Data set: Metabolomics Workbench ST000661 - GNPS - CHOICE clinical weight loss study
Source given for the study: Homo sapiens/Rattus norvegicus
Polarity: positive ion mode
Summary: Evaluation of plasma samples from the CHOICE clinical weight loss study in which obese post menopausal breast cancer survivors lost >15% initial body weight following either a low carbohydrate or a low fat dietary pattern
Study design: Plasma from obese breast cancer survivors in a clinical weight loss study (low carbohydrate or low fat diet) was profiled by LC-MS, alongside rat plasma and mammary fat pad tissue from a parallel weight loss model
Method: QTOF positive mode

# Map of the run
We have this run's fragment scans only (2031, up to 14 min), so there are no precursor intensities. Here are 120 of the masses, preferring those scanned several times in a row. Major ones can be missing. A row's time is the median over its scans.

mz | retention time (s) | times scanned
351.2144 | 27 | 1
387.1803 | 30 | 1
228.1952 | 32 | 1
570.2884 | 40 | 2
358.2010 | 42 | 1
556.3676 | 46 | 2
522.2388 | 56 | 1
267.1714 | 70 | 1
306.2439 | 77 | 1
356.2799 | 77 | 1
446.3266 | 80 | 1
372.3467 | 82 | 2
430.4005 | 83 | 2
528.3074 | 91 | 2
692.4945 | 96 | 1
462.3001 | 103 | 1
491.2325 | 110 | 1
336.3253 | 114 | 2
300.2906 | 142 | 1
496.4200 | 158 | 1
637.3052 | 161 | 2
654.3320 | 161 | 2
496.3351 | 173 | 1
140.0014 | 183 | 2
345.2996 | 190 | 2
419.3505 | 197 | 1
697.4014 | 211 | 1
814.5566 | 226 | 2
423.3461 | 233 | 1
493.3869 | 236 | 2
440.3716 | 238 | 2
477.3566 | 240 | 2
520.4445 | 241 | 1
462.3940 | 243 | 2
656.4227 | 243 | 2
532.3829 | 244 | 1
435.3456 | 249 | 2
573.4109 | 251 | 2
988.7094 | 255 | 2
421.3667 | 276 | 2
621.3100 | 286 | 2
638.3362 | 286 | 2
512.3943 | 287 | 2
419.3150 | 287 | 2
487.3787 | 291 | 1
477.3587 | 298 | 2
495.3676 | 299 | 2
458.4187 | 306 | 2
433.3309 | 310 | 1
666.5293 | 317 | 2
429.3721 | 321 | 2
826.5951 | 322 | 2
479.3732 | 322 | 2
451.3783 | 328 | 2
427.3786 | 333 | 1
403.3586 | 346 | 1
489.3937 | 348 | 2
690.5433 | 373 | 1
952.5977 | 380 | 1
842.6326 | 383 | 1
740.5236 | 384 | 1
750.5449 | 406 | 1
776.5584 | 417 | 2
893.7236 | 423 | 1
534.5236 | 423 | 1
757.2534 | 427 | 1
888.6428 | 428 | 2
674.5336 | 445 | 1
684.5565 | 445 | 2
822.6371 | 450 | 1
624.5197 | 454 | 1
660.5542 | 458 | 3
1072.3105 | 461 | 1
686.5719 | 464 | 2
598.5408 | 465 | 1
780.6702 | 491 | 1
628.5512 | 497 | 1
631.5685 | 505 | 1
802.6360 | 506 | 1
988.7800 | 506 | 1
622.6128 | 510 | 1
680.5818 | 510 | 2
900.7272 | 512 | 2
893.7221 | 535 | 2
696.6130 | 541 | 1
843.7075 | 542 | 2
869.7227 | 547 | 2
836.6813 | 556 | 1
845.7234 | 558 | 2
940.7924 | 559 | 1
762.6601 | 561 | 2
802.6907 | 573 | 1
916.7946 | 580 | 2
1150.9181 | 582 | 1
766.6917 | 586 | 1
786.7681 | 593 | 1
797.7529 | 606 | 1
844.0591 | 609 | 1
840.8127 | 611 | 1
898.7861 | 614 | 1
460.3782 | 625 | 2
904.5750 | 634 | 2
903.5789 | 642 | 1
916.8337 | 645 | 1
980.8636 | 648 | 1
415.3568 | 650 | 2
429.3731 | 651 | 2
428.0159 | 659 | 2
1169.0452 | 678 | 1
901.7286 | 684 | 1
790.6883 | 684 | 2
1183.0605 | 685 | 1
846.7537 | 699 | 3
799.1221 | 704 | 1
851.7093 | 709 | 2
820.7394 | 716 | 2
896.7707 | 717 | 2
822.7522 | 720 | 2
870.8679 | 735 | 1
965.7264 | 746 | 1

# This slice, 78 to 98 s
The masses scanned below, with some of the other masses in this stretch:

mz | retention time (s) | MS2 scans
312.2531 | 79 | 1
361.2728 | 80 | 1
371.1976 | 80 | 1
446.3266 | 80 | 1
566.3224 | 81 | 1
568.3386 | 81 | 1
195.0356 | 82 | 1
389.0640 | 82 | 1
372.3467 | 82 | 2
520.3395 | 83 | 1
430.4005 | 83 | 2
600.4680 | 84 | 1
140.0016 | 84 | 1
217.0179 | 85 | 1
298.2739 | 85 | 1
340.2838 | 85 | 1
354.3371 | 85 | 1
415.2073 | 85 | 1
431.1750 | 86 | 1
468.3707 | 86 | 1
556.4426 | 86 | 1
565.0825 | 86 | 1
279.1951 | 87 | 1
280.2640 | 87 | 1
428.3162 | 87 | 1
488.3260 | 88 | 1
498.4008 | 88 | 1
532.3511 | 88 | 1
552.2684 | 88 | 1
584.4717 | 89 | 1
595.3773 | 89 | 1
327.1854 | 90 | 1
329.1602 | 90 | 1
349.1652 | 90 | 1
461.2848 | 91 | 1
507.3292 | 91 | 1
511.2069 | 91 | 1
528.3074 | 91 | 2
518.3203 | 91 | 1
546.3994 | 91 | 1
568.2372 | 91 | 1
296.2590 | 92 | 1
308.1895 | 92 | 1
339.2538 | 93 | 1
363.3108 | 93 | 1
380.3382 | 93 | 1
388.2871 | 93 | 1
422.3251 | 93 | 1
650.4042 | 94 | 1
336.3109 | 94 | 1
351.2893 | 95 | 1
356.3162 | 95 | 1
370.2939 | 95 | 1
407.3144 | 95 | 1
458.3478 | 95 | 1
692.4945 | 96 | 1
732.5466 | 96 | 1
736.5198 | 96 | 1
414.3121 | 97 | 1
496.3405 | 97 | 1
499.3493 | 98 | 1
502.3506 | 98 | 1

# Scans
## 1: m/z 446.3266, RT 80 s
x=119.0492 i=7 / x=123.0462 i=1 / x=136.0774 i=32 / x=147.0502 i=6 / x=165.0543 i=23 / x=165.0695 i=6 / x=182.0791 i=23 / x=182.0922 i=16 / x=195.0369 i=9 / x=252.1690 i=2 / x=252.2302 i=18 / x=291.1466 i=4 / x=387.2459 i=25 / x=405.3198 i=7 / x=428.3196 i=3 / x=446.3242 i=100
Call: Ion formula C27H44NO4+; adduct and structure open.

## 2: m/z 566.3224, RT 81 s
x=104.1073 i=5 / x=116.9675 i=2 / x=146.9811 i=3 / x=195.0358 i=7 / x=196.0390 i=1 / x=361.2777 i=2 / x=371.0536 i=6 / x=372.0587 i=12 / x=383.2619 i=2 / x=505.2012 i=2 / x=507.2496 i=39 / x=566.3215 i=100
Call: C28H50NNaO7P+; most likely C28H50NO7P as [M+Na]+. No structure assigned.
Fragment ions: 104.1073: C5H14NO+; 146.9811: C2H5NaO4P+; 507.2496: C25H41NaO7P+ (loss of C3H9N); 566.3215: precursor

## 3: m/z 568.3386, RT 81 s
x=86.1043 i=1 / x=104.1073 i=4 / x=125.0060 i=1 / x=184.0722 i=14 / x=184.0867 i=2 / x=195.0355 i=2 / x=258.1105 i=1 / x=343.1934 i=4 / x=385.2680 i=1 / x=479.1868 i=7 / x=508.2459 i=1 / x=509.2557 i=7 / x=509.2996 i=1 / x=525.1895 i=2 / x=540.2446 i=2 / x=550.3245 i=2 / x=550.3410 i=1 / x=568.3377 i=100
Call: lysophosphatidylcholine; LPC 22:6; C30H50NO7P; [M+H]+. Double-bond position and branching are not determined.
Fragment ions: 104.1073: C5H14NO+; 258.1105: C8H21NO6P+; 568.3377: precursor

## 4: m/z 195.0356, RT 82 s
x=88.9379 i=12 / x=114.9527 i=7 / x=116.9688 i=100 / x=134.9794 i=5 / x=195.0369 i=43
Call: Reads as inorganic or metal-containing ion.

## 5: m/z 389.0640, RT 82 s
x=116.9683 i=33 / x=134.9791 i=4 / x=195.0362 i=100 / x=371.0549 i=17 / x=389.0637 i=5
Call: Possibly a dimer of the ion at 195.0362. Precursor loses H2O to 371.0549.

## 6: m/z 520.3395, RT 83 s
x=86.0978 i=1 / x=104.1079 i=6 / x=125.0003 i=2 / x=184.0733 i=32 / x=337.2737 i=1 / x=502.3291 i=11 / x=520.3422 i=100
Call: LPC 18:2, C26H50NO7P, [M+H]+; lysophosphatidylcholine by its class-specific fragments.
Fragment ions: 104.1079: C5H14NO+; 125.0003: C2H6O4P+; 184.0733: C5H15NO4P+; 502.3291: C26H49NO6P+ (loss of H2O); 520.3422: precursor

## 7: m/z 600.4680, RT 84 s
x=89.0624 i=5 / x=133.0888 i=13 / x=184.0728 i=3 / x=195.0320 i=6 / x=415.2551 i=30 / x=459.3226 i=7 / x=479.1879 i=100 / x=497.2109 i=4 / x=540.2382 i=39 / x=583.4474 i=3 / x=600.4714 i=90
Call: Tentative composition C30H66NO10+. This spectrum alone may not be enough to confirm it.

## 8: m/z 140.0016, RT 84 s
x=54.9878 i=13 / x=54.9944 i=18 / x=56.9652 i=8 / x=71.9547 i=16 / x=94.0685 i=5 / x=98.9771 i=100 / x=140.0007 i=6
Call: Reads as inorganic or metal-containing ion.

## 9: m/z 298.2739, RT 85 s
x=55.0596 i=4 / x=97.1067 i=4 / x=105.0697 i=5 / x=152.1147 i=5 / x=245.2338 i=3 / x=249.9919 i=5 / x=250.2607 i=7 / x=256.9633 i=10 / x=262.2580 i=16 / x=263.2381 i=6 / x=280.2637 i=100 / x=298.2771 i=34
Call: C18H36NO2+; most likely C18H35NO2 as [M+H]+. No structure assigned. This scan alone may not settle the call.
Fragment ions: 105.0697: C8H9+; 263.2381: C18H31O+ (loss of H2O + NH3); 280.2637: C18H34NO+ (loss of H2O); 298.2771: precursor

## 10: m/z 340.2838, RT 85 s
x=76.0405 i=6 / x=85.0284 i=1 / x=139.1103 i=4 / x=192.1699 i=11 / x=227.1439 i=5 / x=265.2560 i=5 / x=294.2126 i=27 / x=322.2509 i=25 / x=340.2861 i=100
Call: Tentative composition C20H38NO3+.

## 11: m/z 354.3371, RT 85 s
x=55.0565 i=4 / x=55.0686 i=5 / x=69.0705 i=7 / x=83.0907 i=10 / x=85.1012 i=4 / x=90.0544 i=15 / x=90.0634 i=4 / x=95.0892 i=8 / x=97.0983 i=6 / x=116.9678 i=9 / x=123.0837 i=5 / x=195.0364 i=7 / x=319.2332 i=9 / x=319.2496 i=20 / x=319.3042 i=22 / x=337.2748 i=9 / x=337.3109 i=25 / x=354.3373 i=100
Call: Ion formula C22H44NO2+; adduct and structure open.

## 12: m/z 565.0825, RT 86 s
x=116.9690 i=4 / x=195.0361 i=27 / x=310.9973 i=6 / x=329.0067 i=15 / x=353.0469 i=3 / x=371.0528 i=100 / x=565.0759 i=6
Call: Ranked ion formulas (unconfirmed): C16H27N2O16P2+, score 0.29.

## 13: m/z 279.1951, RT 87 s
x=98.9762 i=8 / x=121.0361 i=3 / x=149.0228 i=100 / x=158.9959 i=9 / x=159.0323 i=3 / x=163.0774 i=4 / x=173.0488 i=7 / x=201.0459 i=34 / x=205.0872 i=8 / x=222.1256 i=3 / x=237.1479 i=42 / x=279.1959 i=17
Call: Tentative composition C17H27O3+. This spectrum alone may not be enough to confirm it.

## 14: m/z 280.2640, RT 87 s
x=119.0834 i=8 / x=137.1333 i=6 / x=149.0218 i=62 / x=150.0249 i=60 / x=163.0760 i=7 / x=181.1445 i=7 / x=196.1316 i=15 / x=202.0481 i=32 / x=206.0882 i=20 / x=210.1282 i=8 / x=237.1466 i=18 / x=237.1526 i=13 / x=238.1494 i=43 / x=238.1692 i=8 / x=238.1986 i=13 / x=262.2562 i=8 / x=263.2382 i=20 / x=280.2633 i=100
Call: Tentative composition C18H34NO+. Much of the strong signal is not assigned to this ion.

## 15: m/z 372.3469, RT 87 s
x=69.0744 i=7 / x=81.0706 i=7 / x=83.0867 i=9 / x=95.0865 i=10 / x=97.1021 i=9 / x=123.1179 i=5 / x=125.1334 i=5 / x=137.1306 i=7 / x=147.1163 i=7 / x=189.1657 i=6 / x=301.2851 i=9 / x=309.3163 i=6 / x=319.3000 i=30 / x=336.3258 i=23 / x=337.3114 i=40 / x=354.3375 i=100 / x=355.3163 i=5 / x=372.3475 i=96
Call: C22H46NO3+; most likely C22H45NO3 as [M+H]+. No structure assigned.
Fragment ions: 81.0706: C6H9+; 95.0865: C7H11+; 97.1021: C7H13+; 123.1179: C9H15+; 125.1334: C9H17+; 147.1163: C11H15+; 309.3163: C21H41O+ (loss of CH5NO2); 319.3000: C22H39O+ (loss of 2 H2O + NH3); 336.3258: C22H42NO+ (loss of 2 H2O); 337.3114: C22H41O2+ (loss of H2O + NH3); 354.3375: C22H44NO2+ (loss of H2O); 372.3475: precursor

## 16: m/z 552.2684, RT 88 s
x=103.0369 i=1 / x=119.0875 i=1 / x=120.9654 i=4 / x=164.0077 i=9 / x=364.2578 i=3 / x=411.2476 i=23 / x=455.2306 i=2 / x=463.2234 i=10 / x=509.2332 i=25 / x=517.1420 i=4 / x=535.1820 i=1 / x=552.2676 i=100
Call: Tentative composition C26H44NNaO8P+. This scan alone may not settle the call.

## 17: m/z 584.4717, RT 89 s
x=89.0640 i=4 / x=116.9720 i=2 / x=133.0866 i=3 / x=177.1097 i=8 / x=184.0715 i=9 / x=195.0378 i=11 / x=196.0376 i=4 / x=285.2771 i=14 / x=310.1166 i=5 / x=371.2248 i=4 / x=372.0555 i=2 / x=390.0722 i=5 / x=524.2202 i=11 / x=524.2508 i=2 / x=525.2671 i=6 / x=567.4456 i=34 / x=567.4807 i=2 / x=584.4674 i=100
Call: Precursor loses NH3 to 567.4456. By mass alone: 133.0866 C6H13O3+.

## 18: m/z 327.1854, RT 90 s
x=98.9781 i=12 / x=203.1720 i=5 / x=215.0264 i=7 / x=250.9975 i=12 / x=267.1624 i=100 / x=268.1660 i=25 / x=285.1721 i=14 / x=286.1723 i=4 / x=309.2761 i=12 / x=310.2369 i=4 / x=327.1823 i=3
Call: Reads as metal adduct ion.

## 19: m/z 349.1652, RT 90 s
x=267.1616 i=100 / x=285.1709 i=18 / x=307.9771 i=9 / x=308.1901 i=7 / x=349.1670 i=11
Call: Ranked ion formulas (unconfirmed): C20H21N4O2+, score 0.17.

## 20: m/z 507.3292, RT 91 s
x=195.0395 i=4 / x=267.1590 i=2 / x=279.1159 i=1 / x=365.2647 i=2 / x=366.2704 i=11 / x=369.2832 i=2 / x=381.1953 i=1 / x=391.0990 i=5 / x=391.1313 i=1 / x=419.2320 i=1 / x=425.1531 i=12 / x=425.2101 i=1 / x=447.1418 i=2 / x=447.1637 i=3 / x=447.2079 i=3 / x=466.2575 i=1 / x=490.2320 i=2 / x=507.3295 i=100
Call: Tentative composition C27H48NaO7+. Another ion of the same compound would help confirm this.

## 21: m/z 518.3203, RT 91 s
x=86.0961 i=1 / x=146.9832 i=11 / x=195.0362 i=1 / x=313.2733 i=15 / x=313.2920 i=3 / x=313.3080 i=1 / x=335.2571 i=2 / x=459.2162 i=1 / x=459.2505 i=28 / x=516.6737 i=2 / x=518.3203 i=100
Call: Tentatively the lipid LPC 16:0 (C24H50NO7P, [M+Na]+).
Fragment ions: 86.0961: C5H12N+; 313.2733: C19H37O3+; 459.2505: C21H41NaO7P+ (loss of C3H9N); 518.3203: precursor

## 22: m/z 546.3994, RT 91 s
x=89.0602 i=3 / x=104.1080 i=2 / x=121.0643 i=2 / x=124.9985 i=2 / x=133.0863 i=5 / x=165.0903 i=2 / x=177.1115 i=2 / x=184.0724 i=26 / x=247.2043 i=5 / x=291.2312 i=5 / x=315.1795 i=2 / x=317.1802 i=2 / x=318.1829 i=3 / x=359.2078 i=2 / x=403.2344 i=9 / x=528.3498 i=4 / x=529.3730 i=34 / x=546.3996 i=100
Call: Precursor loses NH3 to 529.3730. By mass alone: 133.0863 C6H13O3+, 89.0602 C4H9O2+. Often a marker: 133.0863 (polyethylene glycol unit); isomers are possible.

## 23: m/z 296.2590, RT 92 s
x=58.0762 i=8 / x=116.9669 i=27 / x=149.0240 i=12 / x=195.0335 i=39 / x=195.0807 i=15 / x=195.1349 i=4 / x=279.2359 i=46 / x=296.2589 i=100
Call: Tentative composition C18H34NO2+. This scan alone may not settle the call.

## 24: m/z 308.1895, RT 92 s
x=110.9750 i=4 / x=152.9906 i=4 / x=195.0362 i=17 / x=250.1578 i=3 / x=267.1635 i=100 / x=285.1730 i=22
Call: Ranked ion formulas (unconfirmed): C14H30NO4S+, score 0.23.

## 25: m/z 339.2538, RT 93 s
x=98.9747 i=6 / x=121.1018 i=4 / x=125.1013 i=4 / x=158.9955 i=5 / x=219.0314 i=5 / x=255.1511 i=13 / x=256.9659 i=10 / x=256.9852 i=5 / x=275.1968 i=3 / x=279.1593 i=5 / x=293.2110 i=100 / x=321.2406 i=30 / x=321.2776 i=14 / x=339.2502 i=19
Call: Ion formula C20H35O4+; adduct and structure open.
Fragment ions: 293.2110: C18H29O3+ (loss of C2H6O); 339.2502: precursor

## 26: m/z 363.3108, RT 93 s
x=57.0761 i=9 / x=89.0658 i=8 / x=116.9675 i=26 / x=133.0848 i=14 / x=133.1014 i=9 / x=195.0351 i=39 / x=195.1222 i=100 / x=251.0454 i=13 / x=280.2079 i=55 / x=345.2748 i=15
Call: Tentatively 3,6,9,12-Tetraoxatetracosan-1-ol, CCCCCCCCCCCCOCCOCCOCCOCCO or a related isomer (C20H42O5, [M+H]+).

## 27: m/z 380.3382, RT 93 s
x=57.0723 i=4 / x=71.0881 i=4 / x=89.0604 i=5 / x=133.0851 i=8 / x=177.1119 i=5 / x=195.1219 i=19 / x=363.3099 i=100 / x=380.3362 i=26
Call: Appears at about the same time as scan 26, and the two masses fit one molecule, C20H42O5, as [M+H]+ there and [M+NH4]+ here. [M+NH4]+ of C20H42O5; probably 3,6,9,12-Tetraoxatetracosan-1-ol, CCCCCCCCCCCCOCCOCCOCCOCCO or a near isomer.
Fragment ions: 195.1219: C8H19O5+; 363.3099: C20H43O5+ (loss of NH3); 380.3362: precursor

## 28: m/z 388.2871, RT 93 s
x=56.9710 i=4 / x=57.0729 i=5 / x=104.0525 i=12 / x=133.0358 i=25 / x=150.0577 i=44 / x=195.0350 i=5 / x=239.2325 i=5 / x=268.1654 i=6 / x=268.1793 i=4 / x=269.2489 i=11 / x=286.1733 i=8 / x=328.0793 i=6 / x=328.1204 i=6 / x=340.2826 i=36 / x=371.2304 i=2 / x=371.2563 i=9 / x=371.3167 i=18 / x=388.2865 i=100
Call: Tentative composition C21H42NO3S+. This scan alone may not settle the call.

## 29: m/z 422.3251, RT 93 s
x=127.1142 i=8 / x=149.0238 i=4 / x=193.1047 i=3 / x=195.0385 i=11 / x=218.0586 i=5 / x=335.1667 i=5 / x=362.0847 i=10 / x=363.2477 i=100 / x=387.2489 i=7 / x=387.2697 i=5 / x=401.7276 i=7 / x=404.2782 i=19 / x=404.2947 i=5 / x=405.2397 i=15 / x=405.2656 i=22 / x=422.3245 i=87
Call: Tentative composition C23H45NNaO4+. This scan alone may not settle the call.

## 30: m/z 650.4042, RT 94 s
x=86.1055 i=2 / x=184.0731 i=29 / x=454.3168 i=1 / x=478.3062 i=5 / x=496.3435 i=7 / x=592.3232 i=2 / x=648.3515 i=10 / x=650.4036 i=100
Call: Tentative composition C32H61NO10P+.
Fragment ions: 184.0731: C5H15NO4P+; 496.3435: C31H46NO4+; 592.3232: C28H51NO10P+ (loss of C4H10); 650.4036: precursor

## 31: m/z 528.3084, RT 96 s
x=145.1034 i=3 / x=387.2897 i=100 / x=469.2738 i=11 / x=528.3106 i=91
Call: Lipid: LPE 22:5 (C27H46NO7P, [M+H]+). Double-bond position and branching are not determined.
Fragment ions: 387.2897: C25H39O3+; 469.2738: C25H42O6P+ (loss of C2H5NO); 528.3106: precursor

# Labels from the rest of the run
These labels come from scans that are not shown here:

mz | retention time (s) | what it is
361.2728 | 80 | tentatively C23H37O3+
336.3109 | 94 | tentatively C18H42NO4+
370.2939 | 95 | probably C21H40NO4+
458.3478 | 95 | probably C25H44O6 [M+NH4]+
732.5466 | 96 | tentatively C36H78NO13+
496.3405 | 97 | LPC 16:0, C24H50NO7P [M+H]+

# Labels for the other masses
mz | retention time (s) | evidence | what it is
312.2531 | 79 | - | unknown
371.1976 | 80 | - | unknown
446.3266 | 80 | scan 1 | probably C27H44NO4+
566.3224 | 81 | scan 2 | probably C28H50NO7P [M+Na]+
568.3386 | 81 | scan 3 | LPC 22:6, C30H50NO7P [M+H]+
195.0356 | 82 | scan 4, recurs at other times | probably an inorganic or metal-containing ion (perhaps background, or a peak's tail)
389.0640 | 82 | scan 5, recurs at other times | unknown (perhaps background, or a peak's tail)
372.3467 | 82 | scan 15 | probably C22H45NO3 [M+H]+
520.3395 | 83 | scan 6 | LPC 18:2, C26H50NO7P [M+H]+
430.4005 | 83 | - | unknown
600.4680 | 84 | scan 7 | tentatively C30H66NO10+, in a PEG-type series, so probably a contaminant
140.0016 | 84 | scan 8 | probably an inorganic or metal-containing ion
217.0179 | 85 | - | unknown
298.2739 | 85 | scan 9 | probably C18H35NO2 [M+H]+
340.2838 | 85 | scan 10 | tentatively C20H38NO3+
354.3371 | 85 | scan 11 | probably C22H44NO2+
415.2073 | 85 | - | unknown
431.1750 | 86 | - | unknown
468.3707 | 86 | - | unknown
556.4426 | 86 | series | likely a PEG-type polymer or detergent, one of a series with steps of C2H4O
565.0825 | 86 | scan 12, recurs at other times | unknown (perhaps background, or a peak's tail)
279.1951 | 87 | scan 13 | tentatively C17H27O3+
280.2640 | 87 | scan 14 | tentatively C18H34NO+ (the spectrum may be mixed)
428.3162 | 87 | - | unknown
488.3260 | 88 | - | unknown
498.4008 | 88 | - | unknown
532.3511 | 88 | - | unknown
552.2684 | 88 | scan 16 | tentatively C26H44NNaO8P+
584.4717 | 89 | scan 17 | unknown
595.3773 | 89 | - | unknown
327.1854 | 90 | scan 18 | probably a metal adduct ion
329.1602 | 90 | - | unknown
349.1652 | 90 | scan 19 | unknown
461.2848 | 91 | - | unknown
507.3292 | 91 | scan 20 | tentatively C27H48NaO7+
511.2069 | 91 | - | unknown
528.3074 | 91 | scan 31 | LPE 22:5, C27H46NO7P [M+H]+
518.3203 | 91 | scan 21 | tentatively LPC 16:0, C24H50NO7P [M+Na]+
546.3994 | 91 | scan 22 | unknown
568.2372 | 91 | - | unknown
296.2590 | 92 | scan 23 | tentatively C18H34NO2+
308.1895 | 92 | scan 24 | unknown
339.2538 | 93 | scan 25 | C20H35O4+
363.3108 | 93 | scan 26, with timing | probably [M+H]+ of the molecule that gives 380.3382 (likely 3,6,9,12-Tetraoxatetracosan-1-ol or an isomer), usually a lab contaminant
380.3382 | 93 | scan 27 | likely 3,6,9,12-Tetraoxatetracosan-1-ol or an isomer, C20H42O5 [M+NH4]+, usually a lab contaminant
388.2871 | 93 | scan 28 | tentatively C21H42NO3S+
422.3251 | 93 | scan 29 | tentatively C23H45NNaO4+
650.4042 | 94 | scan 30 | tentatively C32H61NO10P+
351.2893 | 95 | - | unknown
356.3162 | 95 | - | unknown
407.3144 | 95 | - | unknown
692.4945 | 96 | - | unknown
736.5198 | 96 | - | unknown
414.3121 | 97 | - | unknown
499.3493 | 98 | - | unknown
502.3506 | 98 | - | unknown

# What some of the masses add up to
- At 93 s, 2 masses probably come from one molecule, likely 3,6,9,12-Tetraoxatetracosan-1-ol or an isomer (C20H42O5), usually a lab contaminant: 380.3382 [M+NH4]+ and 363.3108 [M+H]+.